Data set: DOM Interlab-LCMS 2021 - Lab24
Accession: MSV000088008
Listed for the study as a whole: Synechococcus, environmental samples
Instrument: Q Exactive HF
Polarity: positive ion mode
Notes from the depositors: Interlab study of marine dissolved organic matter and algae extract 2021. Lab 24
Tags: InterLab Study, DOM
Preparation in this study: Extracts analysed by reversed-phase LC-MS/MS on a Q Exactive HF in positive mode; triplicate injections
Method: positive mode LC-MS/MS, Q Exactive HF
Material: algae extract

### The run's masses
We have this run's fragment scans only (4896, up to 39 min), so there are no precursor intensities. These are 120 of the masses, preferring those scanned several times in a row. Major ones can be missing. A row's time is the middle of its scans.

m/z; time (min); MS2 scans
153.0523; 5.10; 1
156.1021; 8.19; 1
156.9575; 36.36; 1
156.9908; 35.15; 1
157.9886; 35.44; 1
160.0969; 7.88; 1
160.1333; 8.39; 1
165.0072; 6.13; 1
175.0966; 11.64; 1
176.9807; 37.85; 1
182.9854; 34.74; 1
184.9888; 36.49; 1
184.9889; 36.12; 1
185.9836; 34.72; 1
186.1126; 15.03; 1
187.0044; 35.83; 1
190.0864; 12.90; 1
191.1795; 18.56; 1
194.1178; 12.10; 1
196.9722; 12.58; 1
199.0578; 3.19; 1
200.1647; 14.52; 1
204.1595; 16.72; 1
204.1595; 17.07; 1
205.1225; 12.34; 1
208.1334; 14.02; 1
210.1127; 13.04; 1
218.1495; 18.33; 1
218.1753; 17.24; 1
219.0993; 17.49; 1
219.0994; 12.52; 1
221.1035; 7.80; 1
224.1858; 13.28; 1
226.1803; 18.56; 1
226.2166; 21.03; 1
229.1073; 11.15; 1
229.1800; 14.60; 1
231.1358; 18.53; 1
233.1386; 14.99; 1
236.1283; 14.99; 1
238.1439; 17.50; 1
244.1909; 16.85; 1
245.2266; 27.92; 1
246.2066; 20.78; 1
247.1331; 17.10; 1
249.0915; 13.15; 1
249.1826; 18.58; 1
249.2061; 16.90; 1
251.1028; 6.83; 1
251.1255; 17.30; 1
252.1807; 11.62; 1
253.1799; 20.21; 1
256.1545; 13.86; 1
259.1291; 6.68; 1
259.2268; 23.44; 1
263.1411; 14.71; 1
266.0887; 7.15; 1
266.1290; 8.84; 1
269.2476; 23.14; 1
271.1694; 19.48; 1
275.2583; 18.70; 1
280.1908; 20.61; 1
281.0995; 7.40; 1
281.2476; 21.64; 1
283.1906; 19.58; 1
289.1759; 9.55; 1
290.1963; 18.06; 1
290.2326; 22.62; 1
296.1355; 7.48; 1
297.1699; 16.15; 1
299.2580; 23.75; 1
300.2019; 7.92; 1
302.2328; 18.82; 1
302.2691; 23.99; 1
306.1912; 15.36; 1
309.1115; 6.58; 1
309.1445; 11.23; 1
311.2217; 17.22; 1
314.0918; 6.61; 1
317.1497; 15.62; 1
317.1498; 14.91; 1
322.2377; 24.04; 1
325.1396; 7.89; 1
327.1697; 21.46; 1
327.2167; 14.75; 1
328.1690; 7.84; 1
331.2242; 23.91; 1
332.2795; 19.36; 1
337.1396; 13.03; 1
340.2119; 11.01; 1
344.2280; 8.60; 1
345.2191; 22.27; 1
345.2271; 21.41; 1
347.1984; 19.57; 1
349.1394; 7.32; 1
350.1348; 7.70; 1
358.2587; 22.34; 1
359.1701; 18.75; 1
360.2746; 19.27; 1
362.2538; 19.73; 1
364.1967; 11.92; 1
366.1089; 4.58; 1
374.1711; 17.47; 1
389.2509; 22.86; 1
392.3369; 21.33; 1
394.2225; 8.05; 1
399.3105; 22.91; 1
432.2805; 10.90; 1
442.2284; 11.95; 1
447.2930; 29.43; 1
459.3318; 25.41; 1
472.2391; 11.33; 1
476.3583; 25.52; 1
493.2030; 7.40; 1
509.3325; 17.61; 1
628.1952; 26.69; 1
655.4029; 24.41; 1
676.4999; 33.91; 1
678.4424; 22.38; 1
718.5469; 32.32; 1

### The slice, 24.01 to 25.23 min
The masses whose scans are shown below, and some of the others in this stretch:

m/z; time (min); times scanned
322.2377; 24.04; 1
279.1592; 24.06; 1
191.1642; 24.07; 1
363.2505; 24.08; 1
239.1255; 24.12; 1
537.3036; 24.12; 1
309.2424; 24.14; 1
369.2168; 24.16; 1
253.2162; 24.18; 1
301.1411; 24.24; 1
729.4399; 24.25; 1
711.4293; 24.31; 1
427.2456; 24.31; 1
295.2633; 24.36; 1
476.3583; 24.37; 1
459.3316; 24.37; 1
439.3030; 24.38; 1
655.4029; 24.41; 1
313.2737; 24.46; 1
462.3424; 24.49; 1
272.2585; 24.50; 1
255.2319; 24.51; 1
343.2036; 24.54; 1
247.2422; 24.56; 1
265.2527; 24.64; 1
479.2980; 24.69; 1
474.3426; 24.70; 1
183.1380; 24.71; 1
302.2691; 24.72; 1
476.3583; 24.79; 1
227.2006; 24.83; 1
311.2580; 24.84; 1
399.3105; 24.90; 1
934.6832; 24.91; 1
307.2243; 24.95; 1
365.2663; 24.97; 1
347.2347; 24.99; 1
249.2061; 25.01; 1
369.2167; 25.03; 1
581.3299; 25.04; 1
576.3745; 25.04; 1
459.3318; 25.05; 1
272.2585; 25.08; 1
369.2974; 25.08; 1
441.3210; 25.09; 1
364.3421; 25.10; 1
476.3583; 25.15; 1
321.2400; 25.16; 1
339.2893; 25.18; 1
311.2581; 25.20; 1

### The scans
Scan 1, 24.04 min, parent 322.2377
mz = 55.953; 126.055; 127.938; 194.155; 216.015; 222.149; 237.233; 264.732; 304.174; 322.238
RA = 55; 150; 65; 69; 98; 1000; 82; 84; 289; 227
Ion C19H32NO3+, likely [M+H]+ of C19H31NO3; structure open.
Annotated peaks: 322.238: C19H32NO3+ (precursor); 222.149: C13H20NO2+; 194.155: C12H20NO+; 126.055: C6H8NO2+

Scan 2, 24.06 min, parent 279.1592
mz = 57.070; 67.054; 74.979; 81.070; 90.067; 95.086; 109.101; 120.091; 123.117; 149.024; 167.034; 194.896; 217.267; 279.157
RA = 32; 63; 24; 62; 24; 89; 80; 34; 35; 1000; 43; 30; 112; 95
Ion C16H23O4+, likely [M+H]+ of C16H22O4; structure open. Likely class: Benzene and substituted derivatives.
Annotated peaks: 279.157: C16H23O4+ (precursor); 167.034: C8H7O4+; 149.024: C8H5O3+; 109.101: C8H13+; 95.086: C7H11+; 81.070: C6H9+; 67.054: C5H7+

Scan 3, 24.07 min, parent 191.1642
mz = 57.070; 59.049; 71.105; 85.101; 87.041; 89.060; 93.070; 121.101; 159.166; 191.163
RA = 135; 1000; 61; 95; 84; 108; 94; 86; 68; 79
Ion C10H23O3+, likely [M+H]+ of C10H22O3; structure open. Likely class: Organooxygen compounds.
Annotated peaks: 191.163: C10H23O3+ (precursor); 93.070: C7H9+; 89.060: C4H9O2+; 85.101: C6H13+; 59.049: C3H7O+; 57.070: C4H9+

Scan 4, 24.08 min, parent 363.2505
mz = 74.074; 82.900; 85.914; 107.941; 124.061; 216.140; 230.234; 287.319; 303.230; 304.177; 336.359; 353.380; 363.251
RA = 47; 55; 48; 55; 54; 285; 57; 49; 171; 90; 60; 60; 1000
Best ion formula, uncertain: C20H36NaO4+. A better scan would help confirm this.

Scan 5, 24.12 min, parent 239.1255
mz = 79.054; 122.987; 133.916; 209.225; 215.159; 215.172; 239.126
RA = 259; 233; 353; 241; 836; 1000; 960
Composition C11H20NaO4+; not identified further. This ion alone may not settle the call.

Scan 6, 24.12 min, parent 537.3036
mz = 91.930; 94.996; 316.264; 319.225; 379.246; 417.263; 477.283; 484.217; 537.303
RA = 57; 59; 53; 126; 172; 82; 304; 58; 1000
Ion C27H46NaO9+, likely [M+Na]+ of C27H46O9; structure open.
Annotated peaks: 537.303: C27H46NaO9+ (precursor); 477.283: C25H42NaO7+ (C2H4O2 lost); 417.263: C23H38NaO5+; 379.246: C20H36NaO5+; 319.225: C18H32NaO3+

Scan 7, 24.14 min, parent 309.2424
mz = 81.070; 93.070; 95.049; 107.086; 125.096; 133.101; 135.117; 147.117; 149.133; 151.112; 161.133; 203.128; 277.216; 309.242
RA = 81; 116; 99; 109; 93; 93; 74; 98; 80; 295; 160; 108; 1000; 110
Likely the lipid FA 18:3;O methyl ester (C19H32O3, [M+H]+).
Annotated peaks: 309.242: C19H33O3+ (precursor); 277.216: C18H29O2+ (CH4O lost); 161.133: C12H17+; 151.112: C10H15O+; 149.133: C11H17+; 147.117: C11H15+; 135.117: C10H15+; 133.101: C10H13+; 125.096: C8H13O+; 107.086: C8H11+; 95.049: C6H7O+; 93.070: C7H9+; 81.070: C6H9+

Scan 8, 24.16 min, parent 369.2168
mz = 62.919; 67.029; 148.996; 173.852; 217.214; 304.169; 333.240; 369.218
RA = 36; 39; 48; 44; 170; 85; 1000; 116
Neutral losses: HCl to 333.240. Formula: undetermined. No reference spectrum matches.

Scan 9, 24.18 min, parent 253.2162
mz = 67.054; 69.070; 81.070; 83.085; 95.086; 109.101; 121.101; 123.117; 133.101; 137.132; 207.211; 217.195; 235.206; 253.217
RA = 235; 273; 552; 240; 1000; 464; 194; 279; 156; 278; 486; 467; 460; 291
Composition C16H29O2+; not identified further.
Annotated peaks: 253.217: C16H29O2+ (precursor); 235.206: C16H27O+ (H2O lost); 217.195: C16H25+ (2 H2O lost); 207.211: C15H27+ (CH2O2 lost); 137.132: C10H17+; 133.101: C10H13+; 123.117: C9H15+; 109.101: C8H13+; 95.086: C7H11+; 83.085: C6H11+; 81.070: C6H9+; 69.070: C5H9+; 67.054: C5H7+

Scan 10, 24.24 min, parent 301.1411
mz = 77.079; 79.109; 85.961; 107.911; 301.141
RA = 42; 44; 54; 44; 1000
Composition C16H22NaO4+; not identified further. This ion alone may not settle the call.

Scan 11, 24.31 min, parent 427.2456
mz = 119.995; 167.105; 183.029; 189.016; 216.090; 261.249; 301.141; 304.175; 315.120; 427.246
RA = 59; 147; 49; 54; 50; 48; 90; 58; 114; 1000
Ion C24H36NaO5+, likely [M+Na]+ of C24H36O5; structure open. Likely class: Benzene and substituted derivatives.
Chance of each structure for C24H36O5 [M+Na]+: 2-O-octanoyl 1-O-octyl benzene-1,2-dicarboxylate, CCCCCCCCOC(=O)c1ccccc1C(=O)OC(=O)CCCCCCC: 0.07; CCCCC(CC)COC(=O)c1ccccc1C(=O)OCC(CC)CCC(C)=O (in silico): 0.04; other: 0.89
Annotated peaks: 427.246: C24H36NaO5+ (precursor); 315.120: C16H20NaO5+; 301.141: C16H22NaO4+; 189.016: C8H6NaO4+; 183.029: C8H7O5+; 167.105: C8H16NaO2+

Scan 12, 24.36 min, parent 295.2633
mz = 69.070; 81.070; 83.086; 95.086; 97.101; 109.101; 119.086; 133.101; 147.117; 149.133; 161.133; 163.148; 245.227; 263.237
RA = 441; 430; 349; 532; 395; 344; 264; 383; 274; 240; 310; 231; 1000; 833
A weak lead: FA 18:1;O methyl ester, C19H36O3, [M+H-H2O]+.
Annotated peaks: 263.237: C18H31O+ (CH4O lost); 245.227: C18H29+; 163.148: C12H19+; 161.133: C12H17+; 149.133: C11H17+; 147.117: C11H15+; 133.101: C10H13+; 119.086: C9H11+; 109.101: C8H13+; 97.101: C7H13+; 95.086: C7H11+; 83.086: C6H11+; 81.070: C6H9+; 69.070: C5H9+

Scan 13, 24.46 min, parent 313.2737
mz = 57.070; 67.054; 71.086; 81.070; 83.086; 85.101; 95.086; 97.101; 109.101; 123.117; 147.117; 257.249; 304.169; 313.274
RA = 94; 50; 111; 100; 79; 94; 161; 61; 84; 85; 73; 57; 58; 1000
Likely the lipid MG 16:0 (C19H38O4, [M+H-H2O]+).
Annotated peaks: 313.274: C19H37O3+ (precursor); 147.117: C11H15+; 123.117: C9H15+; 109.101: C8H13+; 97.101: C7H13+; 95.086: C7H11+; 85.101: C6H13+; 83.086: C6H11+; 81.070: C6H9+; 71.086: C5H11+; 67.054: C5H7+; 57.070: C4H9+

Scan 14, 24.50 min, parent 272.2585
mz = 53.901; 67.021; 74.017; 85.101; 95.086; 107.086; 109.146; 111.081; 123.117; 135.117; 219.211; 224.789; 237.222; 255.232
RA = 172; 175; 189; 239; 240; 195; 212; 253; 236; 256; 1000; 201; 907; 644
Ion C16H34NO2+, likely [M+NH4]+ of C16H30O2; structure open.
Chance of each structure for C16H30O2 [M+NH4]+: 5-Dodecyldihydro-2(3H)-furanone, CCCCCCCCCCCCC1CCC(=O)O1: 0.20; 5-hexadecanolide, CCCCCCCCCCCC1CCCC(=O)O1: 0.07; 6-(8-methyldecyl)oxan-2-one, CCC(C)CCCCCCCC1CCCC(=O)O1: 0.03; other: 0.70
Annotated peaks: 255.232: C16H31O2+ (NH3 lost); 237.222: C16H29O+ (H2O + NH3 lost); 219.211: C16H27+ (2 H2O + NH3 lost); 135.117: C10H15+; 123.117: C9H15+; 111.081: C7H11O+; 107.086: C8H11+; 95.086: C7H11+; 85.101: C6H13+

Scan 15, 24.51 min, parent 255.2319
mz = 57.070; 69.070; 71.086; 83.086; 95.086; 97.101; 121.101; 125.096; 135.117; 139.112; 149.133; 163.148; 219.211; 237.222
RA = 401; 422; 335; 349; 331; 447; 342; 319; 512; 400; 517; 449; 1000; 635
Appears at about the same time as scan 14, and together they fit one molecule, C16H30O2, as [M+NH4]+ there and [M+H]+ here. The ion is then C16H31O2+.
Annotated peaks: 237.222: C16H29O+ (H2O lost); 219.211: C16H27+ (2 H2O lost); 139.112: C9H15O+; 135.117: C10H15+; 125.096: C8H13O+; 97.101: C7H13+; 95.086: C7H11+; 83.086: C6H11+; 71.086: C5H11+; 69.070: C5H9+; 57.070: C4H9+

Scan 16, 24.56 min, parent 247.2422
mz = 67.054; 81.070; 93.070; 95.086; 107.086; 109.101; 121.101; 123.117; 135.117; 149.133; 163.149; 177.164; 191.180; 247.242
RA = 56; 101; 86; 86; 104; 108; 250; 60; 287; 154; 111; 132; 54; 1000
Composition C18H31+; not identified further.
Annotated peaks: 247.242: C18H31+ (precursor); 191.180: C14H23+ (C4H8 lost); 177.164: C13H21+ (C5H10 lost); 163.149: C12H19+ (C6H12 lost); 149.133: C11H17+ (C7H14 lost); 135.117: C10H15+; 123.117: C9H15+; 109.101: C8H13+; 107.086: C8H11+; 95.086: C7H11+; 93.070: C7H9+; 81.070: C6H9+; 67.054: C5H7+

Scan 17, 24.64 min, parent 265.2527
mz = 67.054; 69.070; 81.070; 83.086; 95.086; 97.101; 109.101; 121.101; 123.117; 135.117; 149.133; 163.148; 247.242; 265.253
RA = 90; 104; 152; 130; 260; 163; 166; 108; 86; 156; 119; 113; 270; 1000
Composition C18H33O+; not identified further. Likely class: Fatty Acyls.
Annotated peaks: 265.253: C18H33O+ (precursor); 247.242: C18H31+ (H2O lost); 163.148: C12H19+; 149.133: C11H17+; 135.117: C10H15+; 123.117: C9H15+; 109.101: C8H13+; 97.101: C7H13+; 95.086: C7H11+; 83.086: C6H11+; 81.070: C6H9+; 69.070: C5H9+; 67.054: C5H7+

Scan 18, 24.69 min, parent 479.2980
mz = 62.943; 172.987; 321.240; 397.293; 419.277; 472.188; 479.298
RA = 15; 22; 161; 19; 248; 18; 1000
Ion C25H44NaO7+, likely [M+Na]+ of C25H44O7; structure open.
Annotated peaks: 479.298: C25H44NaO7+ (precursor); 419.277: C23H40NaO5+ (C2H4O2 lost); 397.293: C21H42NaO5+ (C4H2O2 lost); 321.240: C18H34NaO3+

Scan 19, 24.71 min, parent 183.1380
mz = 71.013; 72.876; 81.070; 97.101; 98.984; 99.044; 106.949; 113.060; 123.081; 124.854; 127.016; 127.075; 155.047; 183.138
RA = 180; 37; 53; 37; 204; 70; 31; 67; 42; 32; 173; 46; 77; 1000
Best ion formula, uncertain: C11H19O2+. This spectrum alone may not be enough to confirm it.

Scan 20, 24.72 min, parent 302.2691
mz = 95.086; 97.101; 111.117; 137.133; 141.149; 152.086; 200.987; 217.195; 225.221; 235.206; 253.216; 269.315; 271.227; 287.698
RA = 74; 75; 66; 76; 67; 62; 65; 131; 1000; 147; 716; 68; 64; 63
Ion C17H36NO3+, likely [M+NH4]+ of C17H32O3; structure open. Likely class: Fatty Acyls.
Annotated peaks: 271.227: C16H31O3+ (CH5N lost); 253.216: C16H29O2+; 235.206: C16H27O+; 225.221: C15H29O+ (C2H7NO2 lost); 217.195: C16H25+; 137.133: C10H17+; 111.117: C8H15+; 97.101: C7H13+; 95.086: C7H11+

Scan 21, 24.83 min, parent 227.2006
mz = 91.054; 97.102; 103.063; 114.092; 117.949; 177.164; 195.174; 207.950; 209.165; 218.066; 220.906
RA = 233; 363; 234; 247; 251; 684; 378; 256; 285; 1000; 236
Best ion formula, uncertain: C14H27O2+. This spectrum alone may not be enough to confirm it.

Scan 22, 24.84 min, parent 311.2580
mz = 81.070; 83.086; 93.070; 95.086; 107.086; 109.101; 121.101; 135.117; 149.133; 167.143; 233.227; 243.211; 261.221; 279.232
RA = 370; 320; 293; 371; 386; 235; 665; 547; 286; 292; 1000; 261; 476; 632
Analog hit: 8-hydroxy-8-(3-octyloxiran-2-yl)octanoic acid | CCCCCCCCC1OC1C(O)CCCCCCC(=O)O | [M+H-H2O]+ | delta +14.0157 | +CH2. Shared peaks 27, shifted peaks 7. Ion formula C19H35O3+. Treat the relationship as a lead only.
Annotated peaks: 279.232: C18H31O2+ (CH4O lost); 261.221: C18H29O+; 243.211: C18H27+; 233.227: C17H29+ (C2H6O3 lost); 149.133: C11H17+; 135.117: C10H15+; 109.101: C8H13+; 107.086: C8H11+; 95.086: C7H11+; 93.070: C7H9+; 83.086: C6H11+; 81.070: C6H9+

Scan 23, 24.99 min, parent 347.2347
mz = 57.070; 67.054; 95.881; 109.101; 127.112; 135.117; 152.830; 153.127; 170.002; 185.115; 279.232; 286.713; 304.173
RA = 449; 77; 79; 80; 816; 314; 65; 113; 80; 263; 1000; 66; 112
By mass alone: 153.127 C10H17O+, 135.117 C10H15+, 127.112 C8H15O+, 109.101 C8H13+, 67.054 C5H7+, 57.070 C4H9+. Candidate ion formulas, none certain: C18H36O4P+, score 0.43. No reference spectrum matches.

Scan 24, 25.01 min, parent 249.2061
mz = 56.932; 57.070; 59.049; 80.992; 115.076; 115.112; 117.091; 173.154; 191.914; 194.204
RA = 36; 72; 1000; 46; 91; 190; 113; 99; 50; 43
Ion C13H29O4+, likely [M+H]+ of C13H28O4; structure open.
Chance of each structure for C13H28O4 [M+H]+: Tri(propylene glycol) butyl ether, CCCCOCC(C)OCC(C)OCC(C)O: 0.11; 2-[2-(2-butoxypropoxy)propoxy]propan-1-ol, CCCCOC(C)COC(C)COC(C)CO: 0.04; 3-[3-(3-butoxypropoxy)propoxy]propan-1-ol, CCCCOCCCOCCCOCCCO: 0.03; other: 0.82
Annotated peaks: 173.154: C10H21O2+ (C3H8O2 lost); 117.091: C6H13O2+; 115.112: C7H15O+; 115.076: C6H11O2+; 59.049: C3H7O+; 57.070: C4H9+

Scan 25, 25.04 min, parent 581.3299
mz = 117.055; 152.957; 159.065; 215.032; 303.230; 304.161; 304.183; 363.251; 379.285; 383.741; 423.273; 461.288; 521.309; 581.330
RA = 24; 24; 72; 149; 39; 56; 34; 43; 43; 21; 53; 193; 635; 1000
Ion C29H50NaO10+, likely [M+Na]+ of C29H50O10; structure open.
Annotated peaks: 581.330: C29H50NaO10+ (precursor); 521.309: C27H46NaO8+ (C2H4O2 lost); 461.288: C25H42NaO6+; 423.273: C22H40NaO6+; 379.285: C23H39O4+; 363.251: C20H36NaO4+; 303.230: C18H32NaO2+; 159.065: C7H11O4+

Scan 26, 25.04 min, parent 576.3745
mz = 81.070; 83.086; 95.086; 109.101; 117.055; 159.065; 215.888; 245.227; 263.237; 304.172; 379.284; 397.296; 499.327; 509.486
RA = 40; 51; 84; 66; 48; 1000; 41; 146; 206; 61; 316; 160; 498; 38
Elutes with scan 25, and the two masses fit one molecule, C29H50O10, as [M+Na]+ there and [M+NH4]+ here. [M+NH4]+ of C29H50O10; a weak lead is 2,3-diacetyloxypropyl 9,10-diacetyloxyoctadecanoate, CCCCCCCCC(OC(C)=O)C(CCCCCCCC(=O)OCC(COC(C)=O)OC(C)=O)OC(C)=O or something close to it.
Chance of each structure for C29H50O10 [M+NH4]+: 2,3-diacetyloxypropyl 9,10-diacetyloxyoctadecanoate, CCCCCCCCC(OC(C)=O)C(CCCCCCCC(=O)OCC(COC(C)=O)OC(C)=O)OC(C)=O: 0.30; 1,3-diacetyloxypropan-2-yl 9,10-diacetyloxyoctadecanoate, CCCCCCCCC(OC(C)=O)C(CCCCCCCC(=O)OC(COC(C)=O)COC(C)=O)OC(C)=O: 0.06; other: 0.64
Annotated peaks: 499.327: C27H47O8+ (C2H7NO2 lost); 397.296: C23H41O5+; 379.284: C23H39O4+; 263.237: C18H31O+; 245.227: C18H29+; 159.065: C7H11O4+; 117.055: C5H9O3+; 109.101: C8H13+; 95.086: C7H11+; 83.086: C6H11+

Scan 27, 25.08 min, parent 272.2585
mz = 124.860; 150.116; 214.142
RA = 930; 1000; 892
Composition C16H34NO2+; not identified further.

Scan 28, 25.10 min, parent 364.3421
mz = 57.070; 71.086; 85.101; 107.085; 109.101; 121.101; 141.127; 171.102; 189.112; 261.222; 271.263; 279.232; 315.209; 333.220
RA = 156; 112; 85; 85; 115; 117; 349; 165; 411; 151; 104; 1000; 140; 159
By mass alone: 141.127 C9H17O+, 109.101 C8H13+, 107.085 C8H11+, 85.101 C6H13+, 71.086 C5H11+, 57.070 C4H9+. Formula: undetermined. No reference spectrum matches.

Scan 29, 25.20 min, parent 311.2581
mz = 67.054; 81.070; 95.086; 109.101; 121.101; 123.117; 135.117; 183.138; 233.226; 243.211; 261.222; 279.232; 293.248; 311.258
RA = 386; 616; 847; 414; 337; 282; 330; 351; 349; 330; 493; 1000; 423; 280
A weak lead: FA 18:2;O methyl ester, C19H34O3, [M+H]+.
Annotated peaks: 311.258: C19H35O3+ (precursor); 293.248: C19H33O2+ (H2O lost); 279.232: C18H31O2+ (CH4O lost); 261.222: C18H29O+; 243.211: C18H27+; 233.226: C17H29+ (C2H6O3 lost); 183.138: C11H19O2+; 135.117: C10H15+; 123.117: C9H15+; 109.101: C8H13+; 95.086: C7H11+; 81.070: C6H9+; 67.054: C5H7+

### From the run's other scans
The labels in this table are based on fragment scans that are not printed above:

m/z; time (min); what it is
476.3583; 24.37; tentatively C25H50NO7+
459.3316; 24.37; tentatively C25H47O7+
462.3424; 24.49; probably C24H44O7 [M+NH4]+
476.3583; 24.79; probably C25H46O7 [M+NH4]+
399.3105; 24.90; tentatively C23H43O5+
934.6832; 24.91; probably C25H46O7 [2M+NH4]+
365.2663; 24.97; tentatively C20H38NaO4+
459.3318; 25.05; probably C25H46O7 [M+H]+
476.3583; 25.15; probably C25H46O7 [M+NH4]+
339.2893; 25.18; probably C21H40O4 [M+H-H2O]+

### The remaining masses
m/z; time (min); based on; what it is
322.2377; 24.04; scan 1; probably C19H31NO3 [M+H]+
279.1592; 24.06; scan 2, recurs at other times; probably C16H22O4 [M+H]+ (perhaps background, or a peak's tail)
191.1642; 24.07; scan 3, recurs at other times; probably C10H22O3 [M+H]+ (perhaps background, or a peak's tail)
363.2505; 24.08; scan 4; tentatively C20H36NaO4+
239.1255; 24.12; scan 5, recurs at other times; probably C11H20NaO4+ (perhaps background, or a peak's tail)
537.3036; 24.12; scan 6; probably C27H46O9 [M+Na]+
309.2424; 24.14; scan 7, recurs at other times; likely FA 18:3;O methyl ester, C19H32O3 [M+H]+ (perhaps background, or a peak's tail)
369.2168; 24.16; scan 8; unknown
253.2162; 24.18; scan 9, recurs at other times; C16H29O2+ (perhaps background, or a peak's tail)
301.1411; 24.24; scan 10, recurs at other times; probably C16H22NaO4+ (perhaps background, or a peak's tail)
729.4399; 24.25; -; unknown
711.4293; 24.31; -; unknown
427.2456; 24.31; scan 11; probably C24H36O5 [M+Na]+
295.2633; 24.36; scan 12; tentatively FA 18:1;O methyl ester, C19H36O3 [M+H-H2O]+
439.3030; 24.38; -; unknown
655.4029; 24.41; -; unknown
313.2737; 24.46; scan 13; likely MG 16:0, C19H38O4 [M+H-H2O]+
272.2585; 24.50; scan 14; probably C16H30O2 [M+NH4]+
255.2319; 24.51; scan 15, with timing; probably [M+H]+ of the molecule that gives 272.2585 (C16H30O2)
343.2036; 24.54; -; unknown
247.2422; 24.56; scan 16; C18H31+
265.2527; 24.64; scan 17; C18H33O+
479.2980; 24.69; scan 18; probably C25H44O7 [M+Na]+
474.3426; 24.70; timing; probably [M+NH4]+ of the molecule that gives 479.2980 (C25H44O7)
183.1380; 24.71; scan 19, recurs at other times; tentatively C11H19O2+ (perhaps background, or a peak's tail)
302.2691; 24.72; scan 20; probably C17H32O3 [M+NH4]+
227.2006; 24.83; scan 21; tentatively C14H27O2+
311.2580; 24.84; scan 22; C19H35O3+
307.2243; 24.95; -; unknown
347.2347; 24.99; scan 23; unknown
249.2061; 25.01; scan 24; probably C13H28O4 [M+H]+
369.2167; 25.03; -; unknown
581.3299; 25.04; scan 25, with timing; probably [M+Na]+ of the molecule that gives 576.3745 (C29H50O10)
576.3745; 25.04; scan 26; tentatively 2,3-diacetyloxypropyl 9,10-diacetyloxyoctadecanoate or an isomer, C29H50O10 [M+NH4]+
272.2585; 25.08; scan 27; probably C16H34NO2+
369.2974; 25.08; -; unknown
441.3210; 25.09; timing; probably [M+H-H2O]+ of the molecule that gives 459.3318 (C25H46O7)
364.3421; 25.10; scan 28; unknown
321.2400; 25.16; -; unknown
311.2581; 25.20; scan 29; tentatively FA 18:2;O methyl ester, C19H34O3 [M+H]+

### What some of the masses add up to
- At 24.50 min, 2 masses probably come from one molecule, C16H30O2: 272.2585 [M+NH4]+ and 255.2319 [M+H]+.
- At 24.69 min, 2 masses probably come from one molecule, C25H44O7: 479.2980 [M+Na]+ and 474.3426 [M+NH4]+.
- At 25.04 min, 2 masses probably come from one molecule, tentatively 2,3-diacetyloxypropyl 9,10-diacetyloxyoctadecanoate or an isomer (C29H50O10): 576.3745 [M+NH4]+ and 581.3299 [M+Na]+.
- At 25.05 min, 2 masses probably come from one molecule, C25H46O7: 459.3318 [M+H]+ and 441.3210 [M+H-H2O]+.